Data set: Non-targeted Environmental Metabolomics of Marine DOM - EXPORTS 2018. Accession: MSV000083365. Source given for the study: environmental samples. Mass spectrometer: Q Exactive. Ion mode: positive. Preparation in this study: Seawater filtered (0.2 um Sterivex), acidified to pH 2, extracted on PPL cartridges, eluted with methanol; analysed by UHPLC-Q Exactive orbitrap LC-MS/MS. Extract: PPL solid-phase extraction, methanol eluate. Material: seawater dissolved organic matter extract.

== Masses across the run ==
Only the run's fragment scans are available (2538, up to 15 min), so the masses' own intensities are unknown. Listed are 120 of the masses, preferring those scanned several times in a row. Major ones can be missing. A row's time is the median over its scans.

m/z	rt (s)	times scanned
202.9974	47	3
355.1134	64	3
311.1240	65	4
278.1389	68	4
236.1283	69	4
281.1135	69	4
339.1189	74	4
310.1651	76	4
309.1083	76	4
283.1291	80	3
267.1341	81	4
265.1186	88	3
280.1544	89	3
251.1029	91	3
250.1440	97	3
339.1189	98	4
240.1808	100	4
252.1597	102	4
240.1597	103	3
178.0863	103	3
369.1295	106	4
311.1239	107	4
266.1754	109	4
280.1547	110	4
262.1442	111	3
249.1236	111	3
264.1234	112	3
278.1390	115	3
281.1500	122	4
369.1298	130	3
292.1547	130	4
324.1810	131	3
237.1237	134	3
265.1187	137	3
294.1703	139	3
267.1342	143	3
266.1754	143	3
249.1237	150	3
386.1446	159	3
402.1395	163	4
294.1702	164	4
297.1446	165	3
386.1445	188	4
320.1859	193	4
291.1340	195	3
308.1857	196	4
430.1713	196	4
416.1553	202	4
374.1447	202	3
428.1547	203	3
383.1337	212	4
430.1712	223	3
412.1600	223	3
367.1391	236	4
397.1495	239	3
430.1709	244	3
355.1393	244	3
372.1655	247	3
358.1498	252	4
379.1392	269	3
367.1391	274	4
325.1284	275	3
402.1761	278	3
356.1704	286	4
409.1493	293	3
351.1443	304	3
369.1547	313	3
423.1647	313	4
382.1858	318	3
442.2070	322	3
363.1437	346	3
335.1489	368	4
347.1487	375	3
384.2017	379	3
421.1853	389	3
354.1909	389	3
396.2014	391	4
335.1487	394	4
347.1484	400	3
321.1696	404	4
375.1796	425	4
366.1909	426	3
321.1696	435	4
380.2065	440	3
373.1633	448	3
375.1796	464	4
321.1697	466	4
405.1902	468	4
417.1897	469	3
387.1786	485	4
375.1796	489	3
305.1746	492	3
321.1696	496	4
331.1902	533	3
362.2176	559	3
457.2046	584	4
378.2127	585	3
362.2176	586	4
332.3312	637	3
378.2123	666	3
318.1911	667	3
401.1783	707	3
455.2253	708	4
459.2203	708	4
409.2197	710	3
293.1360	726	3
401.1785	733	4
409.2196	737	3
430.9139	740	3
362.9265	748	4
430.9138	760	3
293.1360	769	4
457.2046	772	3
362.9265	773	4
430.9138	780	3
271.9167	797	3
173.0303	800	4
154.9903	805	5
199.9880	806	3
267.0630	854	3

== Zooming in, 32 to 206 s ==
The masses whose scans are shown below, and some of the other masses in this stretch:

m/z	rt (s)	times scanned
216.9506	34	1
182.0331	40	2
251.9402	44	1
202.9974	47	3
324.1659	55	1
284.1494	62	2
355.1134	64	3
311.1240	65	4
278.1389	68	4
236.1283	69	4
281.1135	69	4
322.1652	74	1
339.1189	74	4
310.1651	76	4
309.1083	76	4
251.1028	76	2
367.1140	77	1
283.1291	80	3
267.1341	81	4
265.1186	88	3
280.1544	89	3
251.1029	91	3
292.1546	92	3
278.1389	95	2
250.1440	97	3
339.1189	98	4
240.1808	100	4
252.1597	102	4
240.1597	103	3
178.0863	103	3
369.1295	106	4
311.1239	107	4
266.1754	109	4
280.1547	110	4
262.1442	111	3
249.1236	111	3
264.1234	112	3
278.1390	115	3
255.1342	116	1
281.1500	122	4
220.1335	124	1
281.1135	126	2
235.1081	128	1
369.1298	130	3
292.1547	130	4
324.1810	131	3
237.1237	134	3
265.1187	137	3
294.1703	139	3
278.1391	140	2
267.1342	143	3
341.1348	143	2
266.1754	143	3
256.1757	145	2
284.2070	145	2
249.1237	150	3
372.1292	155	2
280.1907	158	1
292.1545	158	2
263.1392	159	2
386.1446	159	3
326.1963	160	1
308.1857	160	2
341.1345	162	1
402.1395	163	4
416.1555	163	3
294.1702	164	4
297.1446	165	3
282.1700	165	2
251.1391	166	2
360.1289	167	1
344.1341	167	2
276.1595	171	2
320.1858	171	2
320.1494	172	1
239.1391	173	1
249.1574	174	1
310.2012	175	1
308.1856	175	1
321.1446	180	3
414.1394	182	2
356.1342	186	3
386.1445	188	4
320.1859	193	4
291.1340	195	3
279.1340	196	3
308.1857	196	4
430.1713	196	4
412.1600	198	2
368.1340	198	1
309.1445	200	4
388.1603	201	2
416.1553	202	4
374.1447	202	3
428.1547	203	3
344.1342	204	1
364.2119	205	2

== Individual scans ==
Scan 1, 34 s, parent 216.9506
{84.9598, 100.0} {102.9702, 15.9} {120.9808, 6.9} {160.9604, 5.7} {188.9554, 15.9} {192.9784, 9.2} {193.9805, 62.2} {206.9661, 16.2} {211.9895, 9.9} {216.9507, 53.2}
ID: Likely inorganic or metal-containing ion. Estimated probability 0.80.

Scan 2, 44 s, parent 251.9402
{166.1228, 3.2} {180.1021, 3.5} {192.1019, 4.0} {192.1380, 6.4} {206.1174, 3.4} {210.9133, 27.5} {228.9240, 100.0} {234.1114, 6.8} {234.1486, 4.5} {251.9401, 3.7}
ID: Likely inorganic or metal-containing ion. Estimated probability 0.80.

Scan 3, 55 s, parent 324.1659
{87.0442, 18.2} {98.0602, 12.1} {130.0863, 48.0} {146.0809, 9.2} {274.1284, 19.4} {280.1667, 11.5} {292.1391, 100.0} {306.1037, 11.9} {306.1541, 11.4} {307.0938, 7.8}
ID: Likely formula C13H25NO8 ([M+H]+, ion C13H26NO8+). Estimated probability 0.94.
Annotated peaks:
m/z 87.0442 C4H7O2+
m/z 98.0602 C5H8NO+
m/z 130.0863 C6H12NO2+
m/z 146.0809 C6H12NO3+
m/z 274.1284 C12H20NO6+
m/z 292.1391 C12H22NO7+ (loss of CH4O)
m/z 306.1541 C13H24NO7+ (loss of H2O)

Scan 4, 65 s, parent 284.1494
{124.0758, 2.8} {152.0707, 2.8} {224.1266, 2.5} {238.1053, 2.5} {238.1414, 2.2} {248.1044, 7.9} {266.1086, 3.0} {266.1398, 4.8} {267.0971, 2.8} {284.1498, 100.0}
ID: The ion is C14H22NO5+. This ion alone may not settle the call. Estimated probability 0.97.
Annotated peaks:
m/z 124.0758 C7H10NO+
m/z 152.0707 C8H10NO2+
m/z 248.1044 C14H16O4+•
m/z 284.1498 C14H22NO5+ precursor

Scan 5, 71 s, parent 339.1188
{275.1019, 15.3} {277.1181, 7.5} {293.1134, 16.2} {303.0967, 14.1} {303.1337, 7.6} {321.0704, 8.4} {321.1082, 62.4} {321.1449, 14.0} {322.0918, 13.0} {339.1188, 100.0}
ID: Likely formula C15H18N2O7 ([M+H]+, ion C15H19N2O7+). Estimated probability 0.87.
Annotated peaks:
m/z 275.1019 C14H15N2O4+ (loss of CH2O2 + H2O)
m/z 277.1181 C14H17N2O4+ (loss of CH2O3)
m/z 293.1134 C14H17N2O5+ (loss of CH2O2)
m/z 303.0967 C15H15N2O5+ (loss of 2 H2O)
m/z 321.1082 C15H17N2O6+ (loss of H2O)
m/z 322.0918 C15H16NO7+ (loss of NH3)
m/z 339.1188 C15H19N2O7+ precursor

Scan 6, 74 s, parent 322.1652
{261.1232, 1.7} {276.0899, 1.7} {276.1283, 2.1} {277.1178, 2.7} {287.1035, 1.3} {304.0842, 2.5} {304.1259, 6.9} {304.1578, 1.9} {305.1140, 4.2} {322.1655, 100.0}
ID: Tentative composition C17H24NO5+. This spectrum alone may not be enough to confirm it.

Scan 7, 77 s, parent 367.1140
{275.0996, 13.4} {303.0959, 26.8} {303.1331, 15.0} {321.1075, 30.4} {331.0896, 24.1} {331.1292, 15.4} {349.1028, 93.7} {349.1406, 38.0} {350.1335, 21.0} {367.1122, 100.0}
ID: The ion is C16H19N2O8+. Estimated probability 0.94.
Annotated peaks:
m/z 303.0959 C12H17NO8+•
m/z 321.1075 C15H17N2O6+ (loss of CH2O2)
m/z 349.1028 C16H17N2O7+ (loss of H2O)
m/z 367.1122 C16H19N2O8+ precursor

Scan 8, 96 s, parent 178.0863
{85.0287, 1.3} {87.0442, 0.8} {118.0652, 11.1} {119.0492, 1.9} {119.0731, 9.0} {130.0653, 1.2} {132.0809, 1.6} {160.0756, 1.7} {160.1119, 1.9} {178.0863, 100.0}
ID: The ion is C10H12NO2+. Estimated probability 1.00.
Annotated peaks:
m/z 85.0287 C4H5O2+ (loss of C6H7N)
m/z 87.0442 C4H7O2+ (loss of C6H5N)
m/z 118.0652 C8H8N+ (loss of C2H4O2)
m/z 119.0492 C8H7O+ (loss of C2H5NO)
m/z 119.0731 C8H9N+•
m/z 130.0653 C9H8N+ (loss of CH4O2)
m/z 132.0809 C9H10N+ (loss of CH2O2)
m/z 160.0756 C10H10NO+ (loss of H2O)
m/z 178.0863 C10H12NO2+ precursor

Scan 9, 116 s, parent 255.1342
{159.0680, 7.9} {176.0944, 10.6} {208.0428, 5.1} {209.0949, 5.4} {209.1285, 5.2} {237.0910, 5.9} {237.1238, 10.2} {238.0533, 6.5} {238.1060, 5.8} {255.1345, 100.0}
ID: The ion is C12H19N2O4+. Estimated probability 0.94.
Annotated peaks:
m/z 159.0680 C10H9NO+•
m/z 176.0944 C10H12N2O+•
m/z 209.1285 C11H17N2O2+ (loss of CH2O2)
m/z 237.1238 C12H17N2O3+ (loss of H2O)
m/z 255.1345 C12H19N2O4+ precursor

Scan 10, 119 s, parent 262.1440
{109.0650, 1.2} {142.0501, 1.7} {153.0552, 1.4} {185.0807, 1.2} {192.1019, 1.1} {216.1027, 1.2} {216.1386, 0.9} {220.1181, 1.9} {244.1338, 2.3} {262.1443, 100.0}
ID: The ion is C15H20NO3+. Estimated probability 1.00.
Annotated peaks:
m/z 109.0650 C7H9O+
m/z 142.0501 C6H8NO3+
m/z 153.0552 C8H9O3+
m/z 192.1019 C11H14NO2+ (loss of C4H6O)
m/z 216.1027 C13H14NO2+ (loss of C2H6O)
m/z 216.1386 C14H18NO+ (loss of CH2O2)
m/z 244.1338 C15H18NO2+ (loss of H2O)
m/z 262.1443 C15H20NO3+ precursor

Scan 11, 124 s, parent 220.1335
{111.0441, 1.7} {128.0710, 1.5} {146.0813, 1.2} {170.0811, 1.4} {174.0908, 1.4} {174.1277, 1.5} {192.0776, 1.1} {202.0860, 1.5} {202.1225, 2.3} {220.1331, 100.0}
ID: The ion is C13H18NO2+. Estimated probability 0.99.
Annotated peaks:
m/z 111.0441 C6H7O2+
m/z 128.0710 C6H10NO2+ (loss of C7H8)
m/z 174.0908 C11H12NO+ (loss of C2H6O)
m/z 174.1277 C12H16N+ (loss of CH2O2)
m/z 202.1225 C13H16NO+ (loss of H2O)
m/z 220.1331 C13H18NO2+ precursor

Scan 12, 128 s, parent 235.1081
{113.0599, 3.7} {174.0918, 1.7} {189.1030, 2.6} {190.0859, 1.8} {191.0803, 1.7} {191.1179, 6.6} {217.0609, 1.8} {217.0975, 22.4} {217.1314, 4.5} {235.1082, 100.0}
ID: The ion is C12H15N2O3+. Estimated probability 1.00.
Annotated peaks:
m/z 113.0599 C6H9O2+
m/z 174.0918 C11H12NO+ (loss of CH3NO2)
m/z 189.1030 C11H13N2O+ (loss of CH2O2)
m/z 190.0859 C11H12NO2+ (loss of CH3NO)
m/z 191.1179 C11H15N2O+ (loss of CO2)
m/z 217.0975 C12H13N2O2+ (loss of H2O)
m/z 235.1082 C12H15N2O3+ precursor

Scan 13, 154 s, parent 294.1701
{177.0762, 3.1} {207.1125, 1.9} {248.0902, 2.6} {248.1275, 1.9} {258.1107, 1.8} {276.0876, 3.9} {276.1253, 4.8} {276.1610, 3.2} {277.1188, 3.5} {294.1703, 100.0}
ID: Tentative composition C16H24NO4+.

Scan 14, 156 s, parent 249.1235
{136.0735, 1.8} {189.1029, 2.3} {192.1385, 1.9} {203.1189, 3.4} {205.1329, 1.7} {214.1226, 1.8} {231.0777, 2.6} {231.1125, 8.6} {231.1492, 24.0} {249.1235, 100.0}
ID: Tentative composition C13H17N2O3+. A better scan would help confirm this.

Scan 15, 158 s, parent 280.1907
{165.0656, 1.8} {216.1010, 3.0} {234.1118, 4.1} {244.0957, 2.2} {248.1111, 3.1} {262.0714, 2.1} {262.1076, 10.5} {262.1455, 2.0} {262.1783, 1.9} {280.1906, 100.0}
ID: Tentative composition C16H26NO3+. A better scan would help confirm this.

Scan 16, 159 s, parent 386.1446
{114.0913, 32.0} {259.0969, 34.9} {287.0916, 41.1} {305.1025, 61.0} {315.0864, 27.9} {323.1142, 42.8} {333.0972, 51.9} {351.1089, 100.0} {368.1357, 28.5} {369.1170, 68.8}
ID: The ion is C17H24NO9+. Estimated probability 1.00.
Annotated peaks:
m/z 259.0969 C15H15O4+
m/z 287.0916 C16H15O5+
m/z 305.1025 C16H17O6+
m/z 315.0864 C17H15O6+
m/z 333.0972 C17H17O7+ (loss of 2 H2O + NH3)
m/z 369.1170 C17H21O9+ (loss of NH3)

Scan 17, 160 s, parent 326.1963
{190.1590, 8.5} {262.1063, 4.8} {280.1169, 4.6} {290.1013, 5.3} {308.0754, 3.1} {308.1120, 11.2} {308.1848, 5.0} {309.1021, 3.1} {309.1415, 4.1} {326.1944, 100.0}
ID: Reads as calcium adduct ion (CaC11H32N3O5+). Estimated probability 0.65.

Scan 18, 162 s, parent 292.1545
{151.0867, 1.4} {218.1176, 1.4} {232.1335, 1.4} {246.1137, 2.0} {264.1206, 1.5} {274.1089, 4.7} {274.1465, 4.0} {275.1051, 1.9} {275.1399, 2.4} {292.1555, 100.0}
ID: Likely formula C16H21NO4 ([M+H]+, ion C16H22NO4+).

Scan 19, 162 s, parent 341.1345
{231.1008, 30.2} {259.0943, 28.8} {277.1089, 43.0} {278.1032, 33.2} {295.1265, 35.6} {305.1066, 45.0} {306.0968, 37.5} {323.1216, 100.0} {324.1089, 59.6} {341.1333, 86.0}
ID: The ion is C15H21N2O7+. This ion alone may not settle the call. Estimated probability 0.96.
Annotated peaks:
m/z 231.1008 C14H15O3+
m/z 278.1032 C14H16NO5+ (loss of CH5NO2)
m/z 306.0968 C15H16NO6+ (loss of H2O + NH3)
m/z 324.1089 C15H18NO7+ (loss of NH3)
m/z 341.1333 C15H21N2O7+ precursor

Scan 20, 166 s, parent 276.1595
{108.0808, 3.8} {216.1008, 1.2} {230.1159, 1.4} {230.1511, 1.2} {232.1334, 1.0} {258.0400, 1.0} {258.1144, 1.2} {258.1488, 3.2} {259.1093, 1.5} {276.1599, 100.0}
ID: The ion is C16H22NO3+. A better scan would help confirm this. Estimated probability 0.98.
Annotated peaks:
m/z 108.0808 C7H10N+
m/z 232.1334 C14H18NO2+ (loss of C2H4O)
m/z 258.1488 C16H20NO2+ (loss of H2O)
m/z 276.1599 C16H22NO3+ precursor

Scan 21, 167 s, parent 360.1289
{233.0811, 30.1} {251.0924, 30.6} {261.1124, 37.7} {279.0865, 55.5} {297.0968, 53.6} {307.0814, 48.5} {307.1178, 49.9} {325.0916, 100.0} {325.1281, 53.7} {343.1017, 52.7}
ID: Likely formula C15H18O9 ([M+NH4]+, ion C15H22NO9+). Estimated probability 0.98.
Annotated peaks:
m/z 233.0811 C13H13O4+
m/z 251.0924 C13H15O5+
m/z 279.0865 C14H15O6+
m/z 297.0968 C14H17O7+ (loss of CH5NO2)
m/z 307.0814 C15H15O7+ (loss of 2 H2O + NH3)
m/z 325.0916 C15H17O8+ (loss of H2O + NH3)
m/z 343.1017 C15H19O9+ (loss of NH3)

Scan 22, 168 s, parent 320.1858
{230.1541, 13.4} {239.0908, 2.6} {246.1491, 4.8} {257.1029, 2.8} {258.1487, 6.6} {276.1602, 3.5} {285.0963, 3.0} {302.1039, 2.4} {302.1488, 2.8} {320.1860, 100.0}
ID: The ion is C18H26NO4+. Estimated probability 0.99.
Annotated peaks:
m/z 230.1541 C15H20NO+ (loss of C3H6O3)
m/z 246.1491 C15H20NO2+ (loss of C3H6O2)
m/z 258.1487 C16H20NO2+ (loss of C2H6O2)
m/z 276.1602 C16H22NO3+ (loss of C2H4O)
m/z 320.1860 C18H26NO4+ precursor

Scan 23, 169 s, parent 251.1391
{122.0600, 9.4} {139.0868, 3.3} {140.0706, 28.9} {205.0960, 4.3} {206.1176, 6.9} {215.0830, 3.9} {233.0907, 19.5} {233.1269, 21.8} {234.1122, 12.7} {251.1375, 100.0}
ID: Neutral losses: NH3 to 234.1122, CH3NO to 206.1176, C2H6O to 205.0960. Low-mass fragments fit 140.0706 C7H10NO2+, 139.0868 C7H11N2O+, 122.0600 C7H8NO+. No confident formula. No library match.

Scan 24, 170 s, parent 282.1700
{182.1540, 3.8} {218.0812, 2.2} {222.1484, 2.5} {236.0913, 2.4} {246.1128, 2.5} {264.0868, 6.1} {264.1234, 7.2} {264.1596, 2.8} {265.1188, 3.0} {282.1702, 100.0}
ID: Likely formula C15H23NO4 ([M+H]+, ion C15H24NO4+). Estimated probability 0.73.
Annotated peaks:
m/z 182.1540 C11H20NO+
m/z 222.1484 C13H20NO2+ (loss of C2H4O2)
m/z 264.1596 C15H22NO3+ (loss of H2O)
m/z 282.1702 C15H24NO4+ precursor

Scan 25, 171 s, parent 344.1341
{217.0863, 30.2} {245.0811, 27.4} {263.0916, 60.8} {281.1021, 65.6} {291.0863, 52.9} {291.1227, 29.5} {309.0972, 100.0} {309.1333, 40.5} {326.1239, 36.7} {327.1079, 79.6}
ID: The ion is C15H22NO8+. Estimated probability 1.00.
Annotated peaks:
m/z 217.0863 C13H13O3+
m/z 245.0811 C14H13O4+
m/z 263.0916 C14H15O5+
m/z 281.1021 C14H17O6+ (loss of CH5NO2)
m/z 291.0863 C15H15O6+ (loss of 2 H2O + NH3)
m/z 309.0972 C15H17O7+ (loss of H2O + NH3)
m/z 326.1239 C15H20NO7+ (loss of H2O)
m/z 327.1079 C15H19O8+ (loss of NH3)

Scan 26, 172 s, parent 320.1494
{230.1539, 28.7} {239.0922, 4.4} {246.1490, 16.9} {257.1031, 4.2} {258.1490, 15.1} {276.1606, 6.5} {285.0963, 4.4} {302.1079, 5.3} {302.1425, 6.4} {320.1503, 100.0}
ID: Likely formula C17H21NO5 ([M+H]+, ion C17H22NO5+). Estimated probability 0.85.
Annotated peaks:
m/z 230.1539 C15H20NO+ (loss of C2H2O4)
m/z 239.0922 C12H15O5+ (loss of C5H7N)
m/z 246.1490 C15H20NO2+ (loss of C2H2O3)
m/z 258.1490 C16H20NO2+ (loss of CH2O3)
m/z 320.1503 C17H22NO5+ precursor

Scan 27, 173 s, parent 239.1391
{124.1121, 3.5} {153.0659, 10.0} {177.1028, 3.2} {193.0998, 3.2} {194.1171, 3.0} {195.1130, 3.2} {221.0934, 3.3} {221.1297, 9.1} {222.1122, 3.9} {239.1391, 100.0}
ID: Likely formula C12H18N2O3 ([M+H]+, ion C12H19N2O3+). Estimated probability 0.77.
Annotated peaks:
m/z 124.1121 C8H14N+
m/z 153.0659 C7H9N2O2+ (loss of C5H10O)
m/z 177.1028 C10H13N2O+ (loss of C2H6O2)
m/z 194.1171 C11H16NO2+ (loss of CH3NO)
m/z 195.1130 C10H15N2O2+ (loss of C2H4O)
m/z 222.1122 C12H16NO3+ (loss of NH3)
m/z 239.1391 C12H19N2O3+ precursor

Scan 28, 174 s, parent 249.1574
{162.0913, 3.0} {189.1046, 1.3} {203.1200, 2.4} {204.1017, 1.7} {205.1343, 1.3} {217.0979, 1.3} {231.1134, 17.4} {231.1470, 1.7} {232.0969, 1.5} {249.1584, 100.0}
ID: The ion is C12H22N2NaO2+. This ion alone may not settle the call.

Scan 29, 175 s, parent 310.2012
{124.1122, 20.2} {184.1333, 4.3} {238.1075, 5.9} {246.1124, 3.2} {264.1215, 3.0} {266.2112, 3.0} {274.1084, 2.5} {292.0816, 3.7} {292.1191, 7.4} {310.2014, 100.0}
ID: Neutral losses: CO2 to 266.2112. Low-mass fragments fit 124.1122 C8H14N+. No confident formula. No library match.

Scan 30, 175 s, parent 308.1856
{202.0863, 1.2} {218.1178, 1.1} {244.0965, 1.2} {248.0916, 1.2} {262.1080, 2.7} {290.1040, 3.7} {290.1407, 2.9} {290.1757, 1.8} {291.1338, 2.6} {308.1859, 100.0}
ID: Tentative composition C17H26NO4+. A better scan would help confirm this.

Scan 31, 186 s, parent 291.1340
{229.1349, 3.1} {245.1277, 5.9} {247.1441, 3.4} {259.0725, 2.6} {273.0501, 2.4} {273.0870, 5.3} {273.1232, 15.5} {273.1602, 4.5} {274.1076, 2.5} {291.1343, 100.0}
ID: Tentative composition C15H19N2O4+. Estimated probability 0.79.
Annotated peaks:
m/z 245.1277 C14H17N2O2+ (loss of CH2O2)
m/z 247.1441 C14H19N2O2+ (loss of CO2)
m/z 273.1232 C15H17N2O3+ (loss of H2O)
m/z 274.1076 C15H16NO4+ (loss of NH3)
m/z 291.1343 C15H19N2O4+ precursor

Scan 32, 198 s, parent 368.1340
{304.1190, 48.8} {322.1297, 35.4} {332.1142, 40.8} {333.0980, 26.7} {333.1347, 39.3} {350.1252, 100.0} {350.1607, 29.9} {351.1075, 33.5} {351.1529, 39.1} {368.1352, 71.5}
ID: Tentative composition C17H22NO8+.

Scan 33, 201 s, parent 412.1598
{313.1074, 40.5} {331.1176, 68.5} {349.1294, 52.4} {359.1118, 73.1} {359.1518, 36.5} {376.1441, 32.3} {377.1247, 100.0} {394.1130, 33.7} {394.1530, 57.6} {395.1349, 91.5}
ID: The ion is C19H26NO9+. Estimated probability 1.00.
Annotated peaks:
m/z 313.1074 C18H17O5+
m/z 331.1176 C18H19O6+
m/z 349.1294 C18H21O7+ (loss of CH5NO2)
m/z 359.1118 C19H19O7+ (loss of 2 H2O + NH3)
m/z 395.1349 C19H23O9+ (loss of NH3)

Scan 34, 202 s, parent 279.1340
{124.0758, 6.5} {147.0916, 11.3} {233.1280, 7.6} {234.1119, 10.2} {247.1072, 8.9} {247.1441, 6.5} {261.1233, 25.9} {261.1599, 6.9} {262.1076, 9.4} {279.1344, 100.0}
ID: Tentative composition C14H19N2O4+. A better scan would help confirm this. Estimated probability 0.90.
Annotated peaks:
m/z 124.0758 C7H10NO+
m/z 147.0916 C9H11N2+
m/z 233.1280 C13H17N2O2+ (loss of CH2O2)
m/z 234.1119 C13H16NO3+ (loss of CH3NO)
m/z 247.1072 C13H15N2O3+ (loss of CH4O)
m/z 261.1233 C14H17N2O3+ (loss of H2O)
m/z 262.1076 C14H16NO4+ (loss of NH3)
m/z 279.1344 C14H19N2O4+ precursor

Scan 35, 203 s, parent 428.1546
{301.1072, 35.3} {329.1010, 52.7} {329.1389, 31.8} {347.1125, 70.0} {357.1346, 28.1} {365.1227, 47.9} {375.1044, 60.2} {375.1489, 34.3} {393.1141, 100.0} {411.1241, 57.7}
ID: Likely formula C19H22O10 ([M+NH4]+, ion C19H26NO10+). Estimated probability 0.89.
Annotated peaks:
m/z 301.1072 C17H17O5+
m/z 329.1010 C18H17O6+
m/z 347.1125 C18H19O7+
m/z 365.1227 C18H21O8+ (loss of CH5NO2)

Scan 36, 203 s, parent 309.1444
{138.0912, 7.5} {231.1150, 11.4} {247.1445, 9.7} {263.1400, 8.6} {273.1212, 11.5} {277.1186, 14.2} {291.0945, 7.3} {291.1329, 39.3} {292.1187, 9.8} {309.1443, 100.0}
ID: Likely formula C15H20N2O5 ([M+H]+, ion C15H21N2O5+).

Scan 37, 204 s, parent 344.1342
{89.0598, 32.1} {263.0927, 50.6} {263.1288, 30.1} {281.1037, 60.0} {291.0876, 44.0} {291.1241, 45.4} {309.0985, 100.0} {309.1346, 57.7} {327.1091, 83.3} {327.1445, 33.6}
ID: Likely formula C15H18O8 ([M+NH4]+, ion C15H22NO8+).

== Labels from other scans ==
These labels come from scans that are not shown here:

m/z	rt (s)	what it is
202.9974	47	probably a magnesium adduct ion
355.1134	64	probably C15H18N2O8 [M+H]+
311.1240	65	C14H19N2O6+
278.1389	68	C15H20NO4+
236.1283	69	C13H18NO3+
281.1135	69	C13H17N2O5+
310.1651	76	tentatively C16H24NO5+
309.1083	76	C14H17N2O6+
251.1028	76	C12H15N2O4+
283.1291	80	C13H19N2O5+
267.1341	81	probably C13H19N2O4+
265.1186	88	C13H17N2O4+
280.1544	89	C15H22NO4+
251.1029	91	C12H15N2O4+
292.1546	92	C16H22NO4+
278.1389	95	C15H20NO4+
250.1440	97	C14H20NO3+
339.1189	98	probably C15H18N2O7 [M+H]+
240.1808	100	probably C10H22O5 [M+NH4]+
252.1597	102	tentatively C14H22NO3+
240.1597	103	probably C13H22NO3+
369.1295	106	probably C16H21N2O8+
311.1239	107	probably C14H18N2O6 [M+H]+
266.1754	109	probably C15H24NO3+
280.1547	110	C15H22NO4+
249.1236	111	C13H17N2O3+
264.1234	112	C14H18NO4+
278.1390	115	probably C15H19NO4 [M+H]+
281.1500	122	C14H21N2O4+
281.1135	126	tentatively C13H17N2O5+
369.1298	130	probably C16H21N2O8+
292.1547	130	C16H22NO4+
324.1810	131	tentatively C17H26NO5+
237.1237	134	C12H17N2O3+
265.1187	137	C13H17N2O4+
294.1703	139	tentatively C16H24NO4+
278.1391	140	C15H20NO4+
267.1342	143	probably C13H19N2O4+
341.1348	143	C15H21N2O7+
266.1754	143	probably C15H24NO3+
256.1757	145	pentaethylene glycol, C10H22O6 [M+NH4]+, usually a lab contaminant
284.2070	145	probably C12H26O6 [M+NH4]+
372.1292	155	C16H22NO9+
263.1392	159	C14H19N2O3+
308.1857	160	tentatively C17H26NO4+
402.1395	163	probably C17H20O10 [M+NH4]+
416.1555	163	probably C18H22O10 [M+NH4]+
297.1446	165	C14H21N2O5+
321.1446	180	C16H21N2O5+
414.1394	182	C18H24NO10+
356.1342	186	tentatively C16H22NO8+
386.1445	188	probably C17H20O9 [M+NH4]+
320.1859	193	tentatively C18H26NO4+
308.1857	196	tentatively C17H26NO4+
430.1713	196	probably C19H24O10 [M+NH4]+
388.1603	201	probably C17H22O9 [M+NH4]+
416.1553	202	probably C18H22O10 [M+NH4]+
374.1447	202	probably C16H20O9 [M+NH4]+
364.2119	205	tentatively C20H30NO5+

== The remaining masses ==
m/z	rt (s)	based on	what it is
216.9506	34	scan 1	probably an inorganic or metal-containing ion
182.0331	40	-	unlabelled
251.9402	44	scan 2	probably an inorganic or metal-containing ion
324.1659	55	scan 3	probably C13H25NO8 [M+H]+
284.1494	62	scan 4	probably C14H22NO5+
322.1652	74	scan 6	tentatively C17H24NO5+
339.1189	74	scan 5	probably C15H18N2O7 [M+H]+
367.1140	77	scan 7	C16H19N2O8+
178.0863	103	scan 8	C10H12NO2+
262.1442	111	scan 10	C15H20NO3+
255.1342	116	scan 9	C12H19N2O4+
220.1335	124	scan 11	C13H18NO2+
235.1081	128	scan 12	C12H15N2O3+
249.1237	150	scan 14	tentatively C13H17N2O3+
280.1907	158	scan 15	tentatively C16H26NO3+
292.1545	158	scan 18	probably C16H21NO4 [M+H]+
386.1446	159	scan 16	C17H24NO9+
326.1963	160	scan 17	probably a calcium adduct ion
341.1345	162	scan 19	probably C15H21N2O7+
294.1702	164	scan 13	tentatively C16H24NO4+
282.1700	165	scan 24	probably C15H23NO4 [M+H]+
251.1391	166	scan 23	unlabelled
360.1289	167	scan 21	probably C15H18O9 [M+NH4]+
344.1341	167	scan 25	C15H22NO8+
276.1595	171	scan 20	probably C16H22NO3+
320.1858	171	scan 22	C18H26NO4+
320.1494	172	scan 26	probably C17H21NO5 [M+H]+
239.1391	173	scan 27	probably C12H18N2O3 [M+H]+
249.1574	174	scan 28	probably C12H22N2NaO2+
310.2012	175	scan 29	unlabelled
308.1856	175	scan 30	tentatively C17H26NO4+
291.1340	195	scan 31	tentatively C15H19N2O4+
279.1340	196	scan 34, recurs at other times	tentatively C14H19N2O4+ (perhaps background, or a peak's tail)
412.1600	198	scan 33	C19H26NO9+
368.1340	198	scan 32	tentatively C17H22NO8+
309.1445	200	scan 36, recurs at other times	probably C15H20N2O5 [M+H]+ (perhaps background, or a peak's tail)
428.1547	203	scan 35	probably C19H22O10 [M+NH4]+
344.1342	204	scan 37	probably C15H18O8 [M+NH4]+